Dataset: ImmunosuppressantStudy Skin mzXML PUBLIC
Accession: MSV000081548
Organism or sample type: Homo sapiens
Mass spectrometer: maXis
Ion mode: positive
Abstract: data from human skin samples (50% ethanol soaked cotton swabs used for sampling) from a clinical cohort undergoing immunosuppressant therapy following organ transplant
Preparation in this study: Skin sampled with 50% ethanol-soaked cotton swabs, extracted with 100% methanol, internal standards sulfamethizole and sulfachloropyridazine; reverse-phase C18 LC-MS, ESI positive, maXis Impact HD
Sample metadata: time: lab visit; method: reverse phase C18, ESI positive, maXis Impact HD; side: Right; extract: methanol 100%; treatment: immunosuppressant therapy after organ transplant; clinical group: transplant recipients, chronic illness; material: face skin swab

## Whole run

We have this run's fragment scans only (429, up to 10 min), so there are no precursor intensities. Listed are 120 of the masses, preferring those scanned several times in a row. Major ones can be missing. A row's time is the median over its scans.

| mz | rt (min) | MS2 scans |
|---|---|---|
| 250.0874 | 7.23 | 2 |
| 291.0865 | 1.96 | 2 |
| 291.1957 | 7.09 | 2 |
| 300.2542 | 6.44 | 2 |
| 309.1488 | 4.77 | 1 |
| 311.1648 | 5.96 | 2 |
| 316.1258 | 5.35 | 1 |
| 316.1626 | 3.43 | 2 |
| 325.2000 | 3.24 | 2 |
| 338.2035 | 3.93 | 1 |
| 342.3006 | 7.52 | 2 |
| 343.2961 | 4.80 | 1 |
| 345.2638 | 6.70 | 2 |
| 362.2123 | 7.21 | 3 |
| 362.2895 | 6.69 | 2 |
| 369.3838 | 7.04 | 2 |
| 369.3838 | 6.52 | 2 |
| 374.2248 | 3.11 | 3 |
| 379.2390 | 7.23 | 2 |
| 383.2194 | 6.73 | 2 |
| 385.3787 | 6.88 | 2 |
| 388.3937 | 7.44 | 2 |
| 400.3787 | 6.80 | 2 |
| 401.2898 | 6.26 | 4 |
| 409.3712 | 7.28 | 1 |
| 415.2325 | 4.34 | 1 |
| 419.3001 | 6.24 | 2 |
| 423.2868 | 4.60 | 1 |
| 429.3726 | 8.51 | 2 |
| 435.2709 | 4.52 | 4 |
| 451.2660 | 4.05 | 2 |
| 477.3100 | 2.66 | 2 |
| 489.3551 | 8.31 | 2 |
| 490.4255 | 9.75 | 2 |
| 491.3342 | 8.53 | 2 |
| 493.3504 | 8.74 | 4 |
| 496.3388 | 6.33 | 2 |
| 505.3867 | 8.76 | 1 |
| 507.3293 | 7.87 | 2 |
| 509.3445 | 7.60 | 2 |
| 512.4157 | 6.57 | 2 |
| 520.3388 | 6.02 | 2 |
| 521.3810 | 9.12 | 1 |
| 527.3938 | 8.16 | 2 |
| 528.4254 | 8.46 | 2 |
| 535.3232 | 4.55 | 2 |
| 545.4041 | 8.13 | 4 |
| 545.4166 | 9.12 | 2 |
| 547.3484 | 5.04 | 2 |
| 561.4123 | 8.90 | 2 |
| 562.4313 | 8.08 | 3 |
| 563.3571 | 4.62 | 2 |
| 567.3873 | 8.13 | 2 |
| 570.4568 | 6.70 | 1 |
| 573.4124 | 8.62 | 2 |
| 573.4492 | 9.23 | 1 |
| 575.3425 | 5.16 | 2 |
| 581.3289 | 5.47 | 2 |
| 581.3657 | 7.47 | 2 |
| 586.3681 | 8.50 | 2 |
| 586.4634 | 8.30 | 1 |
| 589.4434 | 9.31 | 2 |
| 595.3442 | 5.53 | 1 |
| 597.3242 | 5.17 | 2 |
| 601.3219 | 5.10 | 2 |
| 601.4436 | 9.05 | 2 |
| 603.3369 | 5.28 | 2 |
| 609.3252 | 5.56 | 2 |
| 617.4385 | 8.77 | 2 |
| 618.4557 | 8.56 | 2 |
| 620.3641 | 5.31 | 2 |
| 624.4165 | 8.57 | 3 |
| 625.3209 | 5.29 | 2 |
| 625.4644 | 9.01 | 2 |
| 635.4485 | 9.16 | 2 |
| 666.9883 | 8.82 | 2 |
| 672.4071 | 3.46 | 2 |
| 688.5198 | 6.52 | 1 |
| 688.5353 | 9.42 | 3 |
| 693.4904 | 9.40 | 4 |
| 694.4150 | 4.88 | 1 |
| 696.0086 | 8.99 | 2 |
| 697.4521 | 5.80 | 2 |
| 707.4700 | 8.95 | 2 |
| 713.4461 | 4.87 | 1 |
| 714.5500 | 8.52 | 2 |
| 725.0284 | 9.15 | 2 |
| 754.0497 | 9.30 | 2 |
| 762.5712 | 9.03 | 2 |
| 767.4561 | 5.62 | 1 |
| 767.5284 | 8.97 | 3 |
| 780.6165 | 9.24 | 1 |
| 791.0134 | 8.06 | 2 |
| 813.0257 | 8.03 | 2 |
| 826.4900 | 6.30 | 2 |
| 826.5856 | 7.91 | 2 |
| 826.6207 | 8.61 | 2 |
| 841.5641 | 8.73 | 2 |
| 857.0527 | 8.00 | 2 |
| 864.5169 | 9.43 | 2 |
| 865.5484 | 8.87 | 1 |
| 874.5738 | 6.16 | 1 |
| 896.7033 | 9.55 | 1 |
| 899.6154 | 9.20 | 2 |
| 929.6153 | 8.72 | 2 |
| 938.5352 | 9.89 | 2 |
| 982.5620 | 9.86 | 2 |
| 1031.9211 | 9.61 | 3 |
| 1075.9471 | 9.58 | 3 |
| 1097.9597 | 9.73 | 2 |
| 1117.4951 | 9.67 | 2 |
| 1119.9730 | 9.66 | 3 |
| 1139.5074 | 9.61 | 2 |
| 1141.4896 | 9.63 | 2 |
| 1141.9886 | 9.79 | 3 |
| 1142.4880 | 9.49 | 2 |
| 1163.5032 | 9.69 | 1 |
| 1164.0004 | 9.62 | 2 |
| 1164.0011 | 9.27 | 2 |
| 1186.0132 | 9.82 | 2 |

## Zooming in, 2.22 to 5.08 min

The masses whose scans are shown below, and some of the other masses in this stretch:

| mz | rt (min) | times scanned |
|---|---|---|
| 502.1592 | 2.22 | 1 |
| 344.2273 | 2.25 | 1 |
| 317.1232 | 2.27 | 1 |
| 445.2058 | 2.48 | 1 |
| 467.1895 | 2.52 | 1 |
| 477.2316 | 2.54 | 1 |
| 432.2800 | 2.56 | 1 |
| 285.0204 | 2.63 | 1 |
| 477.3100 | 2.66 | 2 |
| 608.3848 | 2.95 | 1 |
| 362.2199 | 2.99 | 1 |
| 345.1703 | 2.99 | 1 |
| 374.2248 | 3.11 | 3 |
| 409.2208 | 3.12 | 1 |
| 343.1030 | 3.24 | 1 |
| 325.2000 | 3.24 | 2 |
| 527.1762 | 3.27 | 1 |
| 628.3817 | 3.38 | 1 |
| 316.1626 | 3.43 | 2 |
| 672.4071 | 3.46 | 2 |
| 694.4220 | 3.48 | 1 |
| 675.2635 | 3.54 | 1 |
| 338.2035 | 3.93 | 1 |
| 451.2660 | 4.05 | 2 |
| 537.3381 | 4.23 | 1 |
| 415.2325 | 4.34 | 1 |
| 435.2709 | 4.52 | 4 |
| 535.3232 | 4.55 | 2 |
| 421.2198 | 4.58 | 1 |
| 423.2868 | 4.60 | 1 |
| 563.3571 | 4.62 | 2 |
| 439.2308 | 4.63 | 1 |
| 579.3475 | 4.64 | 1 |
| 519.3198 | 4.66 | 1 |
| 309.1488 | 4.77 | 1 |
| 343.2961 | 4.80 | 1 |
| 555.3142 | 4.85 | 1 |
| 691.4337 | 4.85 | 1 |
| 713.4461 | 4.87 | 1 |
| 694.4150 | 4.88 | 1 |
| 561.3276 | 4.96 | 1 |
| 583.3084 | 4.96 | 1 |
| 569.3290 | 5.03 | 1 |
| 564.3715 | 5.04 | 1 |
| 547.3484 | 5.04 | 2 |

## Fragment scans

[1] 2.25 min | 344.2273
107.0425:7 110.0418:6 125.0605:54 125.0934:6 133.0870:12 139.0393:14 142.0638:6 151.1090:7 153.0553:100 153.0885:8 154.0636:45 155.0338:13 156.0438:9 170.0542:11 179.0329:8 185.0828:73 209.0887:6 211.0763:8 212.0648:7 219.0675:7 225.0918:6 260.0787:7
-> Small ions: 139.0393 C7H7O3+, 133.0870 C6H13O3+, 125.0605 C7H9O2+.

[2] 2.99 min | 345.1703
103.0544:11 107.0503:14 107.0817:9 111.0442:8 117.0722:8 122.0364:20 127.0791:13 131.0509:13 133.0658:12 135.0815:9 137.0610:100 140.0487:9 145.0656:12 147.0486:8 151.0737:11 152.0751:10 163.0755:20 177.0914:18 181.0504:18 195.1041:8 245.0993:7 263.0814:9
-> Composition C20H25O5+; not identified further. A better scan would help confirm this.

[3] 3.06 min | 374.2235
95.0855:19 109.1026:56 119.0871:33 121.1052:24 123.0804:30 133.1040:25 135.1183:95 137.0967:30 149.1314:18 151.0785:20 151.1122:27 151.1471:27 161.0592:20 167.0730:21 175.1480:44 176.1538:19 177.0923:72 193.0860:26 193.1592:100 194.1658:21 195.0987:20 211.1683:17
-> Small ions: 151.1122 C10H15O+, 137.0967 C9H13O+, 95.0855 C7H11+.

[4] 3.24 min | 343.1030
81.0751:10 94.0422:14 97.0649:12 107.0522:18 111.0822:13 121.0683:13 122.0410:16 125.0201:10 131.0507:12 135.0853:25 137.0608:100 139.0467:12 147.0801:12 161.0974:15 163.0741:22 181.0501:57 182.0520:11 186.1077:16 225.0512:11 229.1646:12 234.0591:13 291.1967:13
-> Best ion formula, uncertain: C15H19O9+. This spectrum alone may not be enough to confirm it.

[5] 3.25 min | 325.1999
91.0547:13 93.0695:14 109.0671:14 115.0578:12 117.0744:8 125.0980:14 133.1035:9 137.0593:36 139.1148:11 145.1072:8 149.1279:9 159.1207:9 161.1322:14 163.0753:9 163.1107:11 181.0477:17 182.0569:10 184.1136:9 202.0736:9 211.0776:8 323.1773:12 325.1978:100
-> Small ions: 161.1322 C12H17+, 149.1279 C6H17N2O2+, 93.0695 C7H9+, 91.0547 C7H7+.

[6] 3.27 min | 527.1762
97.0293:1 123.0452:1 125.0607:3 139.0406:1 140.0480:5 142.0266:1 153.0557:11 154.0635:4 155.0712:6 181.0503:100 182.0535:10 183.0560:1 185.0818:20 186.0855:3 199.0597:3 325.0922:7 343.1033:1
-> [M+H]+ of C24H30O13; a weak lead is COc1cc(C(=O)OCC2OC(Oc3cc(OC)c(OC)c(OC)c3)C(O)C(O)C2O)cc(OC)c1O or something close to it. Confidence 0.53. Class: Tannins.
Peak assignments:
- 325.0922 C15H17O8+
- 185.0818 C9H13O4+
- 181.0503 C9H9O4+
- 155.0712 C8H11O3+
- 153.0557 C8H9O3+
Ranked candidates for C24H30O13 [M+H]+:
- COc1cc(C(=O)OCC2OC(Oc3cc(OC)c(OC)c(OC)c3)C(O)C(O)C2O)cc(OC)c1O (0.12)
- COc1cc(OC)c(OC2OC(COC(=O)c3cc(OC)c(O)c(OC)c3)C(O)C(O)C2O)c(OC)c1 (in silico) (0.04)
- something else (0.84)

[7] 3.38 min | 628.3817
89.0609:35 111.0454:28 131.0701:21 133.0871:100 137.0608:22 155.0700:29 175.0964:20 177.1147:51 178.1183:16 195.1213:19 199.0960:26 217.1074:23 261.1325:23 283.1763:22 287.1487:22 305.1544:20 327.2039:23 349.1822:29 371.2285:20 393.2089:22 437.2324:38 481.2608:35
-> Small ions: 137.0608 C8H9O2+.

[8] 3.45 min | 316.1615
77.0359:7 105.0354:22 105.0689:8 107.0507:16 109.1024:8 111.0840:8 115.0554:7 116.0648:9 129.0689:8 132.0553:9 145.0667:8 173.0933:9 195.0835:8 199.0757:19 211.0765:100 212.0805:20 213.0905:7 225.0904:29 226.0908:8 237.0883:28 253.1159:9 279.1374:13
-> Likely metal adduct ion. Confidence 0.58.

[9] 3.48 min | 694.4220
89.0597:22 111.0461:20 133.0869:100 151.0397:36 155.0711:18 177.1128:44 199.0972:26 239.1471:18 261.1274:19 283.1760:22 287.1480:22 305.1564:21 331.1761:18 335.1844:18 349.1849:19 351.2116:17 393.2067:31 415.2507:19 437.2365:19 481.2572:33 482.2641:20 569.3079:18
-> Small ions: 155.0711 C8H11O3+, 133.0869 C6H13O3+, 89.0597 C4H9O2+.

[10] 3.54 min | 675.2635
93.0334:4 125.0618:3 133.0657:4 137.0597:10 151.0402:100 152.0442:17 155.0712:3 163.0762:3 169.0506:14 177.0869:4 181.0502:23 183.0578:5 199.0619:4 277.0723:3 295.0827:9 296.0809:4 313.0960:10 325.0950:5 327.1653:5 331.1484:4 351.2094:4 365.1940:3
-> Composition C34H43O14+; not identified further.

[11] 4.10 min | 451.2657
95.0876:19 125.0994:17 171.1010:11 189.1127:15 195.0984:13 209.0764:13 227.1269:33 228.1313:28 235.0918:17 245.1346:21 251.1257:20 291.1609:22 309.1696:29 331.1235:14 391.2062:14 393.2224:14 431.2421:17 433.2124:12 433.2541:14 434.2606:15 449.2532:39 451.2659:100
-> Losses from the precursor: H2O to 433.2541.

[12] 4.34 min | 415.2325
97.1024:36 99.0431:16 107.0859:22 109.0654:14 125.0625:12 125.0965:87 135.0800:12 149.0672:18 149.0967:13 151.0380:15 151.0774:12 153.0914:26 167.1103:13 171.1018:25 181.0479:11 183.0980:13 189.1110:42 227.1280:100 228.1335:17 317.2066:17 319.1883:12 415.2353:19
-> Best ion formula, uncertain: C21H35O8+. Another ion of the same compound would help confirm this. Confidence 0.72.
Peak assignments:
- 415.2353 C21H35O8+ precursor
- 227.1280 C12H19O4+
- 189.1110 C9H17O4+
- 171.1018 C9H15O3+
- 153.0914 C9H13O2+
- 151.0380 C8H7O3+
- 149.0967 C10H13O+
- 135.0800 C9H11O+
- 125.0965 C8H13O+
- 109.0654 C7H9O+
- 107.0859 C8H11+
- 99.0431 C5H7O2+

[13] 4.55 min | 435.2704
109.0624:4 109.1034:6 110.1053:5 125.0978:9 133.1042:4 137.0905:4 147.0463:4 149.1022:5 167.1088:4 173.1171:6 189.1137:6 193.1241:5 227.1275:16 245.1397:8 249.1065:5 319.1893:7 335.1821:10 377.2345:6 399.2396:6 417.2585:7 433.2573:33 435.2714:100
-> Best ion formula, uncertain: C23H40NaO6+. This spectrum alone may not be enough to confirm it.

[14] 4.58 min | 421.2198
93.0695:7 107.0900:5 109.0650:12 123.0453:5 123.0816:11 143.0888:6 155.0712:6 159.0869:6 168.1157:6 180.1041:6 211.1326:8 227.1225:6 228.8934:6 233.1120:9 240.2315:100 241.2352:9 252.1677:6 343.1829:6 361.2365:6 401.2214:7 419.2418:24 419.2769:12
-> Small ions: 155.0712 C8H11O3+, 93.0695 C7H9+.

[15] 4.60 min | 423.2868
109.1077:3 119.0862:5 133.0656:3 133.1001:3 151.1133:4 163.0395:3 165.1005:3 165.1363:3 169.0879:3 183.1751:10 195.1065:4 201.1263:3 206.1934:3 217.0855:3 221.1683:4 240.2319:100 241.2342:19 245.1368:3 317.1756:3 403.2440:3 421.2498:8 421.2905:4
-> [M+H]+ of C20H42N2O5S; a weak lead is CCCCCCCCCCCC(=O)NCCC[N+](C)(C)CC(O)CS(=O)(=O)[O-] or something close to it. A better scan would help confirm this. Confidence 0.60.
Peak assignments:
- 240.2319 C15H30NO+
- 183.1751 C12H23O+
- 119.0862 C9H11+

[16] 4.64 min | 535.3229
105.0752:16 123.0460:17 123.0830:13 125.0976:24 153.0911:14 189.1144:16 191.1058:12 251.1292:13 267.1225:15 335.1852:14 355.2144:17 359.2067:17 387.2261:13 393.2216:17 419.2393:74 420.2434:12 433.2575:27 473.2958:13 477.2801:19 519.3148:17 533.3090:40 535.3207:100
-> Candidate ion formulas, none certain: C25H47N2O10+ 0.13.

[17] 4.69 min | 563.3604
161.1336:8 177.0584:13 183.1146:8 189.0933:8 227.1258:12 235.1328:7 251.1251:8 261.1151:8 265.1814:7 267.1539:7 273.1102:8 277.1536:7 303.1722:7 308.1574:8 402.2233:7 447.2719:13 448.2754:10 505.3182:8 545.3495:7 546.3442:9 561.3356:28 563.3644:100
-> Losses from the precursor: H2O to 545.3495.

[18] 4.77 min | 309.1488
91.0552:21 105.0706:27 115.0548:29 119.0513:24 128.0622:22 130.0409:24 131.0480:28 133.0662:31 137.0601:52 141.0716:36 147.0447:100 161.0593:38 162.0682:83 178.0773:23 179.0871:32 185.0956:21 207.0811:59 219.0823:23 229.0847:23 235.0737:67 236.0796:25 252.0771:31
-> Best ion formula, uncertain: C20H21O3+. Confidence 0.81.
Peak assignments:
- 252.0771 C16H12O3+•
- 229.0847 C14H13O3+ (loss of C6H8)
- 207.0811 C15H11O+
- 185.0956 C13H13O+
- 178.0773 C14H10+•
- 162.0682 C10H10O2+•
- 161.0593 C10H9O2+
- 147.0447 C9H7O2+
- 137.0601 C8H9O2+
- 130.0409 C9H6O+•
- 128.0622 C10H8+•
- 115.0548 C9H7+
- 105.0706 C8H9+
- 91.0552 C7H7+

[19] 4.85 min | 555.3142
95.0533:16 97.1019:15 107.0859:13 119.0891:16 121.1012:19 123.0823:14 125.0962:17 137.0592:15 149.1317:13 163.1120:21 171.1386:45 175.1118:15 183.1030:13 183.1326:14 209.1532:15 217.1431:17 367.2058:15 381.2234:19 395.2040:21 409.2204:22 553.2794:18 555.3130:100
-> Best ion formula, uncertain: C27H48NaO10+.
Peak assignments:
- 555.3130 C27H48NaO10+ precursor
- 409.2204 C20H34NaO7+
- 395.2040 C19H32NaO7+
- 381.2234 C19H34NaO6+
- 217.1431 C11H21O4+
- 209.1532 C13H21O2+
- 175.1118 C12H15O+
- 171.1386 C10H19O2+
- 163.1120 C11H15O+
- 149.1317 C11H17+
- 137.0592 C8H9O2+
- 125.0962 C8H13O+
- 121.1012 C9H13+
- 107.0859 C8H11+
- 97.1019 C7H13+

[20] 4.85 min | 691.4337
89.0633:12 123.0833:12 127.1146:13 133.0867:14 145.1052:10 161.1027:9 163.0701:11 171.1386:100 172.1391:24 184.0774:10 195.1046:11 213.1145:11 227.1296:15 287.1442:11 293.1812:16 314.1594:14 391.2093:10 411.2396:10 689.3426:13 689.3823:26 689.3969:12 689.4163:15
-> Small ions: 171.1386 C10H19O2+, 133.0867 C6H13O3+.

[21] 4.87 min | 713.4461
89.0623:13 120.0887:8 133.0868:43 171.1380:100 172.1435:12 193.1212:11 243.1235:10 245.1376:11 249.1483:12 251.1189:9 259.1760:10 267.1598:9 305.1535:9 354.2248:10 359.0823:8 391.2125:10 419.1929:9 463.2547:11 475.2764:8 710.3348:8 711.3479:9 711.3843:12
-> Small ions: 133.0868 C6H13O3+.

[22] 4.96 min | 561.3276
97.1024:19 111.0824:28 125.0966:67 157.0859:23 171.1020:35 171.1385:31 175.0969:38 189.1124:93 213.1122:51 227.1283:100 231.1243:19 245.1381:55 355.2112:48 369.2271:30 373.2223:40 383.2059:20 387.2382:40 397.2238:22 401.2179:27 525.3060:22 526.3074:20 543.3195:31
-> Best ion formula, uncertain: C28H49O11+.
Peak assignments:
- 543.3195 C28H47O10+ (loss of H2O)
- 525.3060 C28H45O9+ (loss of 2 H2O)
- 401.2179 C20H33O8+
- 397.2238 C21H33O7+
- 387.2382 C20H35O7+
- 383.2059 C20H31O7+
- 373.2223 C19H33O7+
- 369.2271 C20H33O6+
- 355.2112 C19H31O6+
- 245.1381 C12H21O5+
- 227.1283 C12H19O4+
- 213.1122 C11H17O4+
- 189.1124 C9H17O4+
- 175.0969 C8H15O4+
- 171.1385 C10H19O2+
- 171.1020 C9H15O3+
- 157.0859 C8H13O3+
- 125.0966 C8H13O+

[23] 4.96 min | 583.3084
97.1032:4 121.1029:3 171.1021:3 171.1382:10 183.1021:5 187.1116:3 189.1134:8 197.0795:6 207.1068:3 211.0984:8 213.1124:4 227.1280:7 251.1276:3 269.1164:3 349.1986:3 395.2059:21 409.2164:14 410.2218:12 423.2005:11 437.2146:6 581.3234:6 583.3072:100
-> Best ion formula, uncertain: C28H48NaO11+.
Peak assignments:
- 583.3072 C28H48NaO11+ precursor
- 437.2146 C21H34NaO8+
- 423.2005 C20H32NaO8+
- 349.1986 C18H30NaO5+
- 251.1276 C14H19O4+
- 227.1280 C12H19O4+
- 213.1124 C11H17O4+
- 197.0795 C8H14NaO4+
- 189.1134 C9H17O4+
- 187.1116 C13H15O+
- 183.1021 C10H15O3+
- 171.1382 C10H19O2+
- 171.1021 C9H15O3+

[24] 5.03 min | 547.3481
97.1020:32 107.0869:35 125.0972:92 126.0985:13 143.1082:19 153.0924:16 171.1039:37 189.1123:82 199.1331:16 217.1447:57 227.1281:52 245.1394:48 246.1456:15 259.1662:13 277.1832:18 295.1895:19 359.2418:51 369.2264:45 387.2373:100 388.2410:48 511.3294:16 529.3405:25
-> Ion C28H51O10+, likely [M+H]+ of C28H50O10; structure open. Confidence 0.81.
Peak assignments:
- 529.3405 C28H49O9+ (loss of H2O)
- 511.3294 C28H47O8+ (loss of 2 H2O)
- 387.2373 C20H35O7+
- 369.2264 C20H33O6+
- 359.2418 C19H35O6+
- 295.1895 C17H27O4+
- 245.1394 C12H21O5+
- 227.1281 C12H19O4+
- 217.1447 C11H21O4+
- 199.1331 C11H19O3+
- 189.1123 C9H17O4+
- 97.1020 C7H13+

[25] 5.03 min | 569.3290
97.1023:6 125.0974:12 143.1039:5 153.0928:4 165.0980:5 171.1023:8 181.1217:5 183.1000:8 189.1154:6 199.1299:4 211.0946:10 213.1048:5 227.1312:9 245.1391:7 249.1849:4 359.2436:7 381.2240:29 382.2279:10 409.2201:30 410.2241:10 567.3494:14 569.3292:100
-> Comes out with scan 24, and the two masses fit one molecule, C28H50O10, as [M+H]+ there and [M+Na]+ here. That would make the ion C28H50NaO10+.

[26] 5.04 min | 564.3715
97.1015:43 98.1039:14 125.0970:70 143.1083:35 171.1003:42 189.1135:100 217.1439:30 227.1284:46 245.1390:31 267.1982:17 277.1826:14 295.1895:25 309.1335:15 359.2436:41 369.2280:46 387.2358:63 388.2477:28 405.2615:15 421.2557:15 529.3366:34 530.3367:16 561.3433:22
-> Comes out with scan 24, and together they fit one molecule, C28H50O10, as [M+H]+ there and [M+NH4]+ here. That would make the ion C28H54NO10+.
Peak assignments:
- 529.3366 C28H49O9+ (loss of H2O + NH3)
- 387.2358 C20H35O7+
- 359.2436 C19H35O6+
- 309.1335 C16H21O6+
- 295.1895 C17H27O4+
- 277.1826 C20H23N+•
- 267.1982 C19H25N+•
- 245.1390 C12H21O5+
- 227.1284 C12H19O4+
- 217.1439 C11H21O4+
- 125.0970 C8H13O+
- 97.1015 C7H13+

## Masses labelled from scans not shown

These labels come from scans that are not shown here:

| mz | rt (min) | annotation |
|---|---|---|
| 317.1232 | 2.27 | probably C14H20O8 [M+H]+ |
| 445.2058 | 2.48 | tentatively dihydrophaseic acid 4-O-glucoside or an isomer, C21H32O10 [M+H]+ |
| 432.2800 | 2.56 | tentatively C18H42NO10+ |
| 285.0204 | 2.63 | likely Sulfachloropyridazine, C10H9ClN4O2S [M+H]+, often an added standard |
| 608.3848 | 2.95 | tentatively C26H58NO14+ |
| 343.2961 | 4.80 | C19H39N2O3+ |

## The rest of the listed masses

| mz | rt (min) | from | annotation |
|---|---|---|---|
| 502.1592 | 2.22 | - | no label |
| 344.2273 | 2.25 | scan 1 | no label |
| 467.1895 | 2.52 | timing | probably [M+Na]+ of the molecule that gives 445.2058 (tentatively dihydrophaseic acid 4-O-glucoside or an isomer) |
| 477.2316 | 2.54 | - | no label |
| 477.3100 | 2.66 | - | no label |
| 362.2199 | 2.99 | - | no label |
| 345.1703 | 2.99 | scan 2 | probably C20H25O5+ |
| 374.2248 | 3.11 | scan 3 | no label |
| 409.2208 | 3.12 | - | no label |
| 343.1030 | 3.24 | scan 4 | tentatively C15H19O9+ |
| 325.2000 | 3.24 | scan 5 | no label |
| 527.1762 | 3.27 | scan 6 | tentatively COc1cc(C(=O)OCC2OC(Oc3cc(OC)c(OC)c(OC)c3)C(O)C(O)C2O)cc(OC)c1O or an isomer, C24H30O13 [M+H]+ |
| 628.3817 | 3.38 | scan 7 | no label |
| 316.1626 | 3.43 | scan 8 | probably a metal adduct ion |
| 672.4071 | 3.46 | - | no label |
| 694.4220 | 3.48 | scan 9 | no label |
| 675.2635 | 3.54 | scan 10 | probably C34H43O14+ |
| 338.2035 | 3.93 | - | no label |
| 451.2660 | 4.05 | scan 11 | no label |
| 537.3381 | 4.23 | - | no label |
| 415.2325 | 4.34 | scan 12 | tentatively C21H35O8+ |
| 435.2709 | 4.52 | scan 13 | tentatively C23H40NaO6+ |
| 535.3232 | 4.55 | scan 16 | no label |
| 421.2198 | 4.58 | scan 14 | no label |
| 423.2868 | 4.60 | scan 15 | tentatively CCCCCCCCCCCC(=O)NCCC[N+](C)(C)CC(O)CS(=O)(=O)[O-] or an isomer, C20H42N2O5S [M+H]+, usually a lab contaminant |
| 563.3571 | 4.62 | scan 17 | no label |
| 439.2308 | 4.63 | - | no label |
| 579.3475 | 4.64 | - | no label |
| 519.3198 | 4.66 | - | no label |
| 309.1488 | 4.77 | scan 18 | tentatively C20H21O3+ |
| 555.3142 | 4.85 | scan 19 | tentatively C27H48NaO10+ |
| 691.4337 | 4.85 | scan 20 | no label |
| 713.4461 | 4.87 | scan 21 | no label |
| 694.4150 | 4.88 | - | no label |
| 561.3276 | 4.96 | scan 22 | tentatively C28H49O11+ |
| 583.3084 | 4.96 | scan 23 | tentatively C28H48NaO11+ |
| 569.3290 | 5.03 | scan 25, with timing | probably [M+Na]+ of the molecule that gives 547.3484 (C28H50O10) |
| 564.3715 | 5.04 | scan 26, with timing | probably [M+NH4]+ of the molecule that gives 547.3484 (C28H50O10) |
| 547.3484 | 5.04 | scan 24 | probably C28H50O10 [M+H]+ |

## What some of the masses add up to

- At 2.48 min, 2 masses probably come from one molecule, tentatively dihydrophaseic acid 4-O-glucoside or an isomer (C21H32O10): 445.2058 [M+H]+ and 467.1895 [M+Na]+.
- At 5.04 min, 3 masses probably come from one molecule, C28H50O10: 547.3484 [M+H]+, 569.3290 [M+Na]+ and 564.3715 [M+NH4]+.